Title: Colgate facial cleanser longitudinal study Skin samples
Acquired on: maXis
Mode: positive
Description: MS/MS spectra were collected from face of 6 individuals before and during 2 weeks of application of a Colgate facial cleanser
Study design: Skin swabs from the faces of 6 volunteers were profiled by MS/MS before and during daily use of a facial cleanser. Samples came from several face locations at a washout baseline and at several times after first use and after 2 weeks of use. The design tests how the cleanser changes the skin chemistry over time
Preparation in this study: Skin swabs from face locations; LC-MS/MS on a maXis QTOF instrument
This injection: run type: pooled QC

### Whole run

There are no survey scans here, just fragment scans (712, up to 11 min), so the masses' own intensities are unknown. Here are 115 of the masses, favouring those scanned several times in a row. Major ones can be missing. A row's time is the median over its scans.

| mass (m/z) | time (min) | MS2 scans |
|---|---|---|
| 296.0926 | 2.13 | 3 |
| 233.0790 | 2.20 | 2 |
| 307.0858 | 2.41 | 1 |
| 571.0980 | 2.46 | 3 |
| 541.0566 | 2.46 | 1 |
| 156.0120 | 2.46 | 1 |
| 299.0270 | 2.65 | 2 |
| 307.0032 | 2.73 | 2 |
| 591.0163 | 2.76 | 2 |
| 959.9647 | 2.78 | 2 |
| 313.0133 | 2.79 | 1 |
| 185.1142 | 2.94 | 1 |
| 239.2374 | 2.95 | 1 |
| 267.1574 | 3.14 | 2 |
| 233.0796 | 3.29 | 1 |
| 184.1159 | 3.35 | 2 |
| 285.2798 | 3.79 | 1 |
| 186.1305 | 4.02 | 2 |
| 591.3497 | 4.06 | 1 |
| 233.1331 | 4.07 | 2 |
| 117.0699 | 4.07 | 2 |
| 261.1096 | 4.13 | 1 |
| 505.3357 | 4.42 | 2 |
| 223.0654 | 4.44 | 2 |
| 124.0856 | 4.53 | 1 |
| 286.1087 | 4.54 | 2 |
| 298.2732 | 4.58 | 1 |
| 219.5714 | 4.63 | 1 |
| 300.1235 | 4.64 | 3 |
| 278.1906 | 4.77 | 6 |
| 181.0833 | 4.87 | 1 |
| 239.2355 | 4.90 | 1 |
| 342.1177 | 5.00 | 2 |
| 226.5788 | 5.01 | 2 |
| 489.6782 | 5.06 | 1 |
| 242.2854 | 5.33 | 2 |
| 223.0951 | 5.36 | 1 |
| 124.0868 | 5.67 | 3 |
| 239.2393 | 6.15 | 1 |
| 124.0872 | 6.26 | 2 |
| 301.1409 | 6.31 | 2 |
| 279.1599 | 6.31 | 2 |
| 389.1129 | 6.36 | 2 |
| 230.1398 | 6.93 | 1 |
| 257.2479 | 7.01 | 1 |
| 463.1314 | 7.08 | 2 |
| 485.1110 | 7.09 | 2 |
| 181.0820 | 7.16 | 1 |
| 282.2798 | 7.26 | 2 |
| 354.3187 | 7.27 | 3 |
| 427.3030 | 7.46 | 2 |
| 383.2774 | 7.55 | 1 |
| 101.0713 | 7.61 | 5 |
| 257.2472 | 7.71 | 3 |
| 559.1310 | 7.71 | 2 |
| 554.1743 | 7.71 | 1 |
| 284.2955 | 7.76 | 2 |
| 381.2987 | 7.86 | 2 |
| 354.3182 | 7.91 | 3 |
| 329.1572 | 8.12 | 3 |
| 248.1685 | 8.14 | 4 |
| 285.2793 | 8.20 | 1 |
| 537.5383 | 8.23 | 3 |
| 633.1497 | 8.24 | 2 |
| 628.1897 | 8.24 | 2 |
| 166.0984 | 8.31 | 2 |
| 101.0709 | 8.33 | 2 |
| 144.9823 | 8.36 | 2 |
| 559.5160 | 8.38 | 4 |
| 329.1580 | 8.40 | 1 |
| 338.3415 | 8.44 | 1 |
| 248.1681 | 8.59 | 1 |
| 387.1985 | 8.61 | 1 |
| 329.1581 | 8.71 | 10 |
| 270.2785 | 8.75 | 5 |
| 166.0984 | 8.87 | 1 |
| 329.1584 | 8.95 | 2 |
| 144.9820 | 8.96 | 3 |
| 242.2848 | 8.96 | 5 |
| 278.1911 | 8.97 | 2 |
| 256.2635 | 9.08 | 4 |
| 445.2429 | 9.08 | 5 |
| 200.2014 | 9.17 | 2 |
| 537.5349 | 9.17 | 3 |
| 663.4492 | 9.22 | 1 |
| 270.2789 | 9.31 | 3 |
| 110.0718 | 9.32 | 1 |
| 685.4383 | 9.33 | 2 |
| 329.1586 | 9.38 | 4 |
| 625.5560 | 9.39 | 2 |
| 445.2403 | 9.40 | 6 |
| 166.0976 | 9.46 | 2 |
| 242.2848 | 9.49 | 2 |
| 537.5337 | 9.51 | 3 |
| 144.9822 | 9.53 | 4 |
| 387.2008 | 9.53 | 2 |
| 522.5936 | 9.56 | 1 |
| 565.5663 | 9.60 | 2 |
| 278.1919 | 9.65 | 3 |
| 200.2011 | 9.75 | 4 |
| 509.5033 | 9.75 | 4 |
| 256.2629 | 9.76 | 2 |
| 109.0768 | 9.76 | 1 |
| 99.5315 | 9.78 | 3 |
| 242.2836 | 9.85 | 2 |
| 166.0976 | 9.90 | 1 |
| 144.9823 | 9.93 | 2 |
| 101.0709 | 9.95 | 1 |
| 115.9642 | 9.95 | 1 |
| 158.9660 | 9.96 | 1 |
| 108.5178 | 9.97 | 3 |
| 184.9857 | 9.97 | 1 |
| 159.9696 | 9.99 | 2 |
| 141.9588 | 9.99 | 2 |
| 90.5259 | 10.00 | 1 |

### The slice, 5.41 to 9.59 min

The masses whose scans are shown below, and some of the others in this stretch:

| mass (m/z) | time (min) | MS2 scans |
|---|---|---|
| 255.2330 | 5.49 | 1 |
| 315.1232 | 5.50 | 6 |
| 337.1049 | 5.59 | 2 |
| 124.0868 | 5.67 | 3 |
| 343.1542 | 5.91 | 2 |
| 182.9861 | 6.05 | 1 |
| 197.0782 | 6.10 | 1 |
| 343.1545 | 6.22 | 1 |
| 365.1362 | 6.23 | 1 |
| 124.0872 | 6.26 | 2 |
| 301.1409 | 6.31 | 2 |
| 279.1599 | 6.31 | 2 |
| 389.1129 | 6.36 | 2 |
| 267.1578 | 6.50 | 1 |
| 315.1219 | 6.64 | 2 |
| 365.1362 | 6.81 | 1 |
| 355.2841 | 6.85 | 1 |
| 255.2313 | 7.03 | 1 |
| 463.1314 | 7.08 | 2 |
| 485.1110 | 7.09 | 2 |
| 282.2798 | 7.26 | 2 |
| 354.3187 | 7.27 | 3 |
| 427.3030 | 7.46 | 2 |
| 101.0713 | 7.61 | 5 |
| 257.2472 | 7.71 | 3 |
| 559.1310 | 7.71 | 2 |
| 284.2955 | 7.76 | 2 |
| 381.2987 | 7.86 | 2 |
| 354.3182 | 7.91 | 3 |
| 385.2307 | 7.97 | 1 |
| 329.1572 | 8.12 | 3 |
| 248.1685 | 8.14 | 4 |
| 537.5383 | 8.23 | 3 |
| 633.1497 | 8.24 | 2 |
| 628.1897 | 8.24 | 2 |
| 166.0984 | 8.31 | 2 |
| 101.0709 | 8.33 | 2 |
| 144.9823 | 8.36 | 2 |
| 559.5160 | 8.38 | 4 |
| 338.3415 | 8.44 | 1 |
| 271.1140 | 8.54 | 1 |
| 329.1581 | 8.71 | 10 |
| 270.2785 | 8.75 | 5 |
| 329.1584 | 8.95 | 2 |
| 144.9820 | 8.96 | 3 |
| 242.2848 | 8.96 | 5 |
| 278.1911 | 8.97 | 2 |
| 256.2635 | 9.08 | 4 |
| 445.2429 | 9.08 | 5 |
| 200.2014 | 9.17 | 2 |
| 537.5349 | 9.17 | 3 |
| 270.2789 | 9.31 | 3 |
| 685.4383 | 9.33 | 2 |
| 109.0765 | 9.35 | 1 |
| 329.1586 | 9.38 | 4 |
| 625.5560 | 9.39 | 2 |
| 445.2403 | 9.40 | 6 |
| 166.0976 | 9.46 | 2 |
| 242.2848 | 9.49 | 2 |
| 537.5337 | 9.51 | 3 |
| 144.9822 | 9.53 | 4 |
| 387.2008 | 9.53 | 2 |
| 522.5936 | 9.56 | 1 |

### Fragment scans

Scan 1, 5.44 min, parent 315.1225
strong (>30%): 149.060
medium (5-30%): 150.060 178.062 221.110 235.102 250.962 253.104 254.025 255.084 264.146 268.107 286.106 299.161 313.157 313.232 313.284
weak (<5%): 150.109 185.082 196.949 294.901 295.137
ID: Ion C18H19O5+, likely [M+H]+ of C18H18O5; structure open. (p = 0.73)

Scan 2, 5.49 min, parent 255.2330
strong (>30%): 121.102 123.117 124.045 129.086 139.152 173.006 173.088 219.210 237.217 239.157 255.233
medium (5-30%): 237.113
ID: Composition C16H31O2+; not identified further. This scan alone may not settle the call. Some main peaks are unassigned, so the spectrum may be mixed.

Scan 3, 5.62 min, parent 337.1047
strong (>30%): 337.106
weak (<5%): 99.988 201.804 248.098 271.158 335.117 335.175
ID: Ion formula probably C18H18NaO5+. Another ion of the same compound would help confirm this.

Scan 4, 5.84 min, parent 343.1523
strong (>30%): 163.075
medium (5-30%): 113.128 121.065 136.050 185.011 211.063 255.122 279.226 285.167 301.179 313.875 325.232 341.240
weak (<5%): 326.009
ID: Ion formula probably C20H23O5+. This scan alone may not settle the call. Some main peaks are unassigned, so the spectrum may be mixed.

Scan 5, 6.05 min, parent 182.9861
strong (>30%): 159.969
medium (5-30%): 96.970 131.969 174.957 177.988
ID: Likely inorganic or metal-containing ion. This scan alone may not settle the call. (p = 0.73)

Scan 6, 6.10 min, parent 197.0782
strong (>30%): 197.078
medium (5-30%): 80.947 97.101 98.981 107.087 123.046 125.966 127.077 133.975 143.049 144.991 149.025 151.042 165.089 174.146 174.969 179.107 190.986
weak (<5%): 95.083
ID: Ion formula probably C8H14NaO4+.

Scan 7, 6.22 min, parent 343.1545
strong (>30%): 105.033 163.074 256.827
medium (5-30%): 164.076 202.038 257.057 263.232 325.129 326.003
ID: Composition C20H23O5+; not identified further. This scan alone may not settle the call.

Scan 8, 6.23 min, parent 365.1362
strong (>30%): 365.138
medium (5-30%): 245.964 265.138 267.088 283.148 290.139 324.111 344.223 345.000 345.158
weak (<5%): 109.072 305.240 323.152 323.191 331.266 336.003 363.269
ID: Composition C20H22NaO5+; not identified further. Another ion of the same compound would help confirm this.

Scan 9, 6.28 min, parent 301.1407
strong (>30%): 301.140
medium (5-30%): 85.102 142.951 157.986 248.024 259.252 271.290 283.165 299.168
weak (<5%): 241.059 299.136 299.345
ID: Ion formula probably C16H22NaO4+. This scan alone may not settle the call.

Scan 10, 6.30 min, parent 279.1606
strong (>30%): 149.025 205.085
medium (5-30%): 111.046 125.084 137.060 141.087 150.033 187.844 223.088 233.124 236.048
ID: [M+H]+ of C16H22O4; a weak lead is Dibutyl phthalate, CCCCOC(=O)c1ccccc1C(=O)OCCCC or something close to it.

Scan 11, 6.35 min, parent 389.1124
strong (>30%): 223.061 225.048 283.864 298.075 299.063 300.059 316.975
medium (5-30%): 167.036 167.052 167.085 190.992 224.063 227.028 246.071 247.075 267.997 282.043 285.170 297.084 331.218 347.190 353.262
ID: Ion formula probably C22H17N2O5+.

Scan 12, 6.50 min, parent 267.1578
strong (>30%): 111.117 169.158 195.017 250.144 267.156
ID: Ion formula probably C15H23O4+. (p = 0.52).
Chance of each structure for C15H22O4 [M+H]+:
  4-(8-hydroxyoctoxy)benzoic acid, O=C(O)c1ccc(OCCCCCCCCO)cc1 (37%)
  none of these (63%)

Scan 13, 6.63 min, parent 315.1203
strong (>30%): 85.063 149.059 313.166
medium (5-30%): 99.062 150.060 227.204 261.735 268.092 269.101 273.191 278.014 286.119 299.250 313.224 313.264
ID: Ion formula probably C18H19O5+. This scan alone may not settle the call. Some main peaks are unassigned, so the spectrum may be mixed.

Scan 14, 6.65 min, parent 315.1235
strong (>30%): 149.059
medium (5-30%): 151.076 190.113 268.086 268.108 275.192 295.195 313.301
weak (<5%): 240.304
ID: [M+H]+ of C18H18O5; best candidate, uncertain: Diethylene glycol dibenzoate, O=C(OCCOCCOC(=O)c1ccccc1)c1ccccc1. This scan alone may not settle the call. (p = 0.57).
Chance of each structure for C18H18O5 [M+H]+:
  Diethylene glycol dibenzoate, O=C(OCCOCCOC(=O)c1ccccc1)c1ccccc1 (57%)
  none of these (43%)

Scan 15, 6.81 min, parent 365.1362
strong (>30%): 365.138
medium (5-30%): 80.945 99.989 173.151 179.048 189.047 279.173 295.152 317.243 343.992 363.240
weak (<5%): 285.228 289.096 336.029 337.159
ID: Ion formula probably C20H22NaO5+. Another ion of the same compound would help confirm this.

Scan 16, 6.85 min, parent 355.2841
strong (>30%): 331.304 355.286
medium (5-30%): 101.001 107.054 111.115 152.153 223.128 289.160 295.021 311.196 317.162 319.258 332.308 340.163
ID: Composition C21H39O4+; not identified further. This scan alone may not settle the call.

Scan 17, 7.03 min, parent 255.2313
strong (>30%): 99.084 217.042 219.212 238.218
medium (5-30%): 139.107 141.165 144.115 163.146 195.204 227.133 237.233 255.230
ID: Ion C16H31O2+, likely [M+H]+ of C16H30O2; structure open. Some main peaks are unassigned, so the spectrum may be mixed.

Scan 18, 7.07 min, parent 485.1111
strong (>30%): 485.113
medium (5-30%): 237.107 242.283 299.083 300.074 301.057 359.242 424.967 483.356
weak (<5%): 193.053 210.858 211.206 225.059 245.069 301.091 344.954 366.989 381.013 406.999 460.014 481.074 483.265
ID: Ion formula probably C23H21F3N2NaO3S+. Another ion of the same compound would help confirm this. (p = 0.78)

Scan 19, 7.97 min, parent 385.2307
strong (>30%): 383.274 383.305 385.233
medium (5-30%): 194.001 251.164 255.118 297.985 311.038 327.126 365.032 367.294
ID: Ion formula probably C22H34NaO4+. Another ion of the same compound would help confirm this. Some main peaks are unassigned, so the spectrum may be mixed.

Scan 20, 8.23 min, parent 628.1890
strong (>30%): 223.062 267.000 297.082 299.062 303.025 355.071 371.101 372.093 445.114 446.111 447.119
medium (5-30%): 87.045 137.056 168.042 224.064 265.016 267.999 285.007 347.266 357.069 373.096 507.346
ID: Ion formula probably C27H34NO16+. (p = 0.83)

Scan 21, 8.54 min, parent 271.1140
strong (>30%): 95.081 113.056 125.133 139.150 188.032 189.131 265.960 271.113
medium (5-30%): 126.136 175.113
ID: Precursor loses C6H8O6 to 95.081.

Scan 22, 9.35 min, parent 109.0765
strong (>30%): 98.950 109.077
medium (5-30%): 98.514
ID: Ion formula probably C6H9N2+. This scan alone may not settle the call.

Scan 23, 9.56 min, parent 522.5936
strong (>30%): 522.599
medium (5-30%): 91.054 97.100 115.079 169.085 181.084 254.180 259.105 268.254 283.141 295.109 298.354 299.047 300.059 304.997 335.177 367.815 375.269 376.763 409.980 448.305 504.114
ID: Low-mass fragments fit 97.100 C7H13+, 91.054 C7H7+. Possible markers: 91.054 (benzyl or tropylium).

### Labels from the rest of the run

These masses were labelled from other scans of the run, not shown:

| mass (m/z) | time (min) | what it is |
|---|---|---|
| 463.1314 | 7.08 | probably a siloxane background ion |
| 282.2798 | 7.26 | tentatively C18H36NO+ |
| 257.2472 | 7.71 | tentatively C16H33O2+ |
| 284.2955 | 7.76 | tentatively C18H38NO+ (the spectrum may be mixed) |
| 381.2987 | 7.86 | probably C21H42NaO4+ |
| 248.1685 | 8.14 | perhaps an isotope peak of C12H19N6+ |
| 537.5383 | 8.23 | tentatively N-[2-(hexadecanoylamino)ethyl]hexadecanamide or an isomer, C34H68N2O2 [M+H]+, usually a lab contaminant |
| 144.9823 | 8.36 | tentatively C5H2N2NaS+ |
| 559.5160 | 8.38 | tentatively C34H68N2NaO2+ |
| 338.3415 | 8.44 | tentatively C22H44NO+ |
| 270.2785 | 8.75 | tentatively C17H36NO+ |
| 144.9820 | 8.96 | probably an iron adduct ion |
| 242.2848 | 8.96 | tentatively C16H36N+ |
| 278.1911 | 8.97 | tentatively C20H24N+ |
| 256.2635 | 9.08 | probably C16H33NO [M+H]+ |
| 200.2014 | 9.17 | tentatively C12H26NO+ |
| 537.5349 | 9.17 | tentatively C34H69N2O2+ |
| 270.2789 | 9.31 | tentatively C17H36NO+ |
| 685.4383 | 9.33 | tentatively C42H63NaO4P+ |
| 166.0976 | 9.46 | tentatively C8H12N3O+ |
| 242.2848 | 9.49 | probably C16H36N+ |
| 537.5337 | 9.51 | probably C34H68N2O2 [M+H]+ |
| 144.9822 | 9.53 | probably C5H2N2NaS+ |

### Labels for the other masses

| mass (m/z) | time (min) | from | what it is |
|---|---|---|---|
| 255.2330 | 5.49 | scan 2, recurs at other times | probably C16H31O2+ (the spectrum may be mixed) (perhaps background, or a peak's tail) |
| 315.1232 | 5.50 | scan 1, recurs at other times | probably C18H18O5 [M+H]+ (perhaps background, or a peak's tail) |
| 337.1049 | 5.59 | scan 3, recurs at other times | tentatively C18H18NaO5+ (perhaps background, or a peak's tail) |
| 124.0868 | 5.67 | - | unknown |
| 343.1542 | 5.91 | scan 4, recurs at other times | tentatively C20H23O5+ (the spectrum may be mixed) (perhaps background, or a peak's tail) |
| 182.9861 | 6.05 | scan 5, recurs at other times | probably an inorganic or metal-containing ion (perhaps background, or a peak's tail) |
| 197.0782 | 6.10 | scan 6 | tentatively C8H14NaO4+ |
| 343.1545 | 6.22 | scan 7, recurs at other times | probably C20H23O5+ (perhaps background, or a peak's tail) |
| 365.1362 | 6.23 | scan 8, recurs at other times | probably C20H22NaO5+ (perhaps background, or a peak's tail) |
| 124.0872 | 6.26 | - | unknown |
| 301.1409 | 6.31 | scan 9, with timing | probably [M+Na]+ of the molecule that gives 279.1599 (tentatively Dibutyl phthalate or an isomer), usually a lab contaminant |
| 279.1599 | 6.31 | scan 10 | tentatively Dibutyl phthalate or an isomer, C16H22O4 [M+H]+, usually a lab contaminant |
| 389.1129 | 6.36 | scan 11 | tentatively C22H17N2O5+ |
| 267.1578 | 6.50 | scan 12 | tentatively C15H23O4+ |
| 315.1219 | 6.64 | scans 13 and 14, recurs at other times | tentatively Diethylene glycol dibenzoate, C18H18O5 [M+H]+, usually a lab contaminant (perhaps background, or a peak's tail) |
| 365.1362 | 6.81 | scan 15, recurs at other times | tentatively C20H22NaO5+ (perhaps background, or a peak's tail) |
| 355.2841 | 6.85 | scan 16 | probably C21H39O4+ |
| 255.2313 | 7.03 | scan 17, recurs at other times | probably C16H30O2 [M+H]+ (the spectrum may be mixed) (perhaps background, or a peak's tail) |
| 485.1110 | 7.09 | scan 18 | tentatively C23H21F3N2NaO3S+ |
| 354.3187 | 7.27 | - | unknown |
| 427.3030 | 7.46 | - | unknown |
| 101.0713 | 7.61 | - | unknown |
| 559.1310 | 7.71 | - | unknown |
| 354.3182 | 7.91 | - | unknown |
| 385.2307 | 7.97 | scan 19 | tentatively C22H34NaO4+ (the spectrum may be mixed) |
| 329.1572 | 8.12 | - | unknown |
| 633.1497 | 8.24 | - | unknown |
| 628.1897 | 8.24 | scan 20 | tentatively C27H34NO16+ |
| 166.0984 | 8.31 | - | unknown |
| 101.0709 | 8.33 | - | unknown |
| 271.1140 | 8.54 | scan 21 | unknown |
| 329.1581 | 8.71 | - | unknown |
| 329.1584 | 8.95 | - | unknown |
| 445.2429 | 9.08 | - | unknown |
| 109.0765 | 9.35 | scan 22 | tentatively C6H9N2+ |
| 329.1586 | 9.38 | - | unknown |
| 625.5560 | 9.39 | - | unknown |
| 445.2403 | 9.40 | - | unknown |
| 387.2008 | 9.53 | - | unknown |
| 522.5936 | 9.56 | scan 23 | unknown |

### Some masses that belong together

- At 6.31 min, 2 masses probably come from one molecule, tentatively Dibutyl phthalate or an isomer (C16H22O4), usually a lab contaminant: 279.1599 [M+H]+ and 301.1409 [M+Na]+.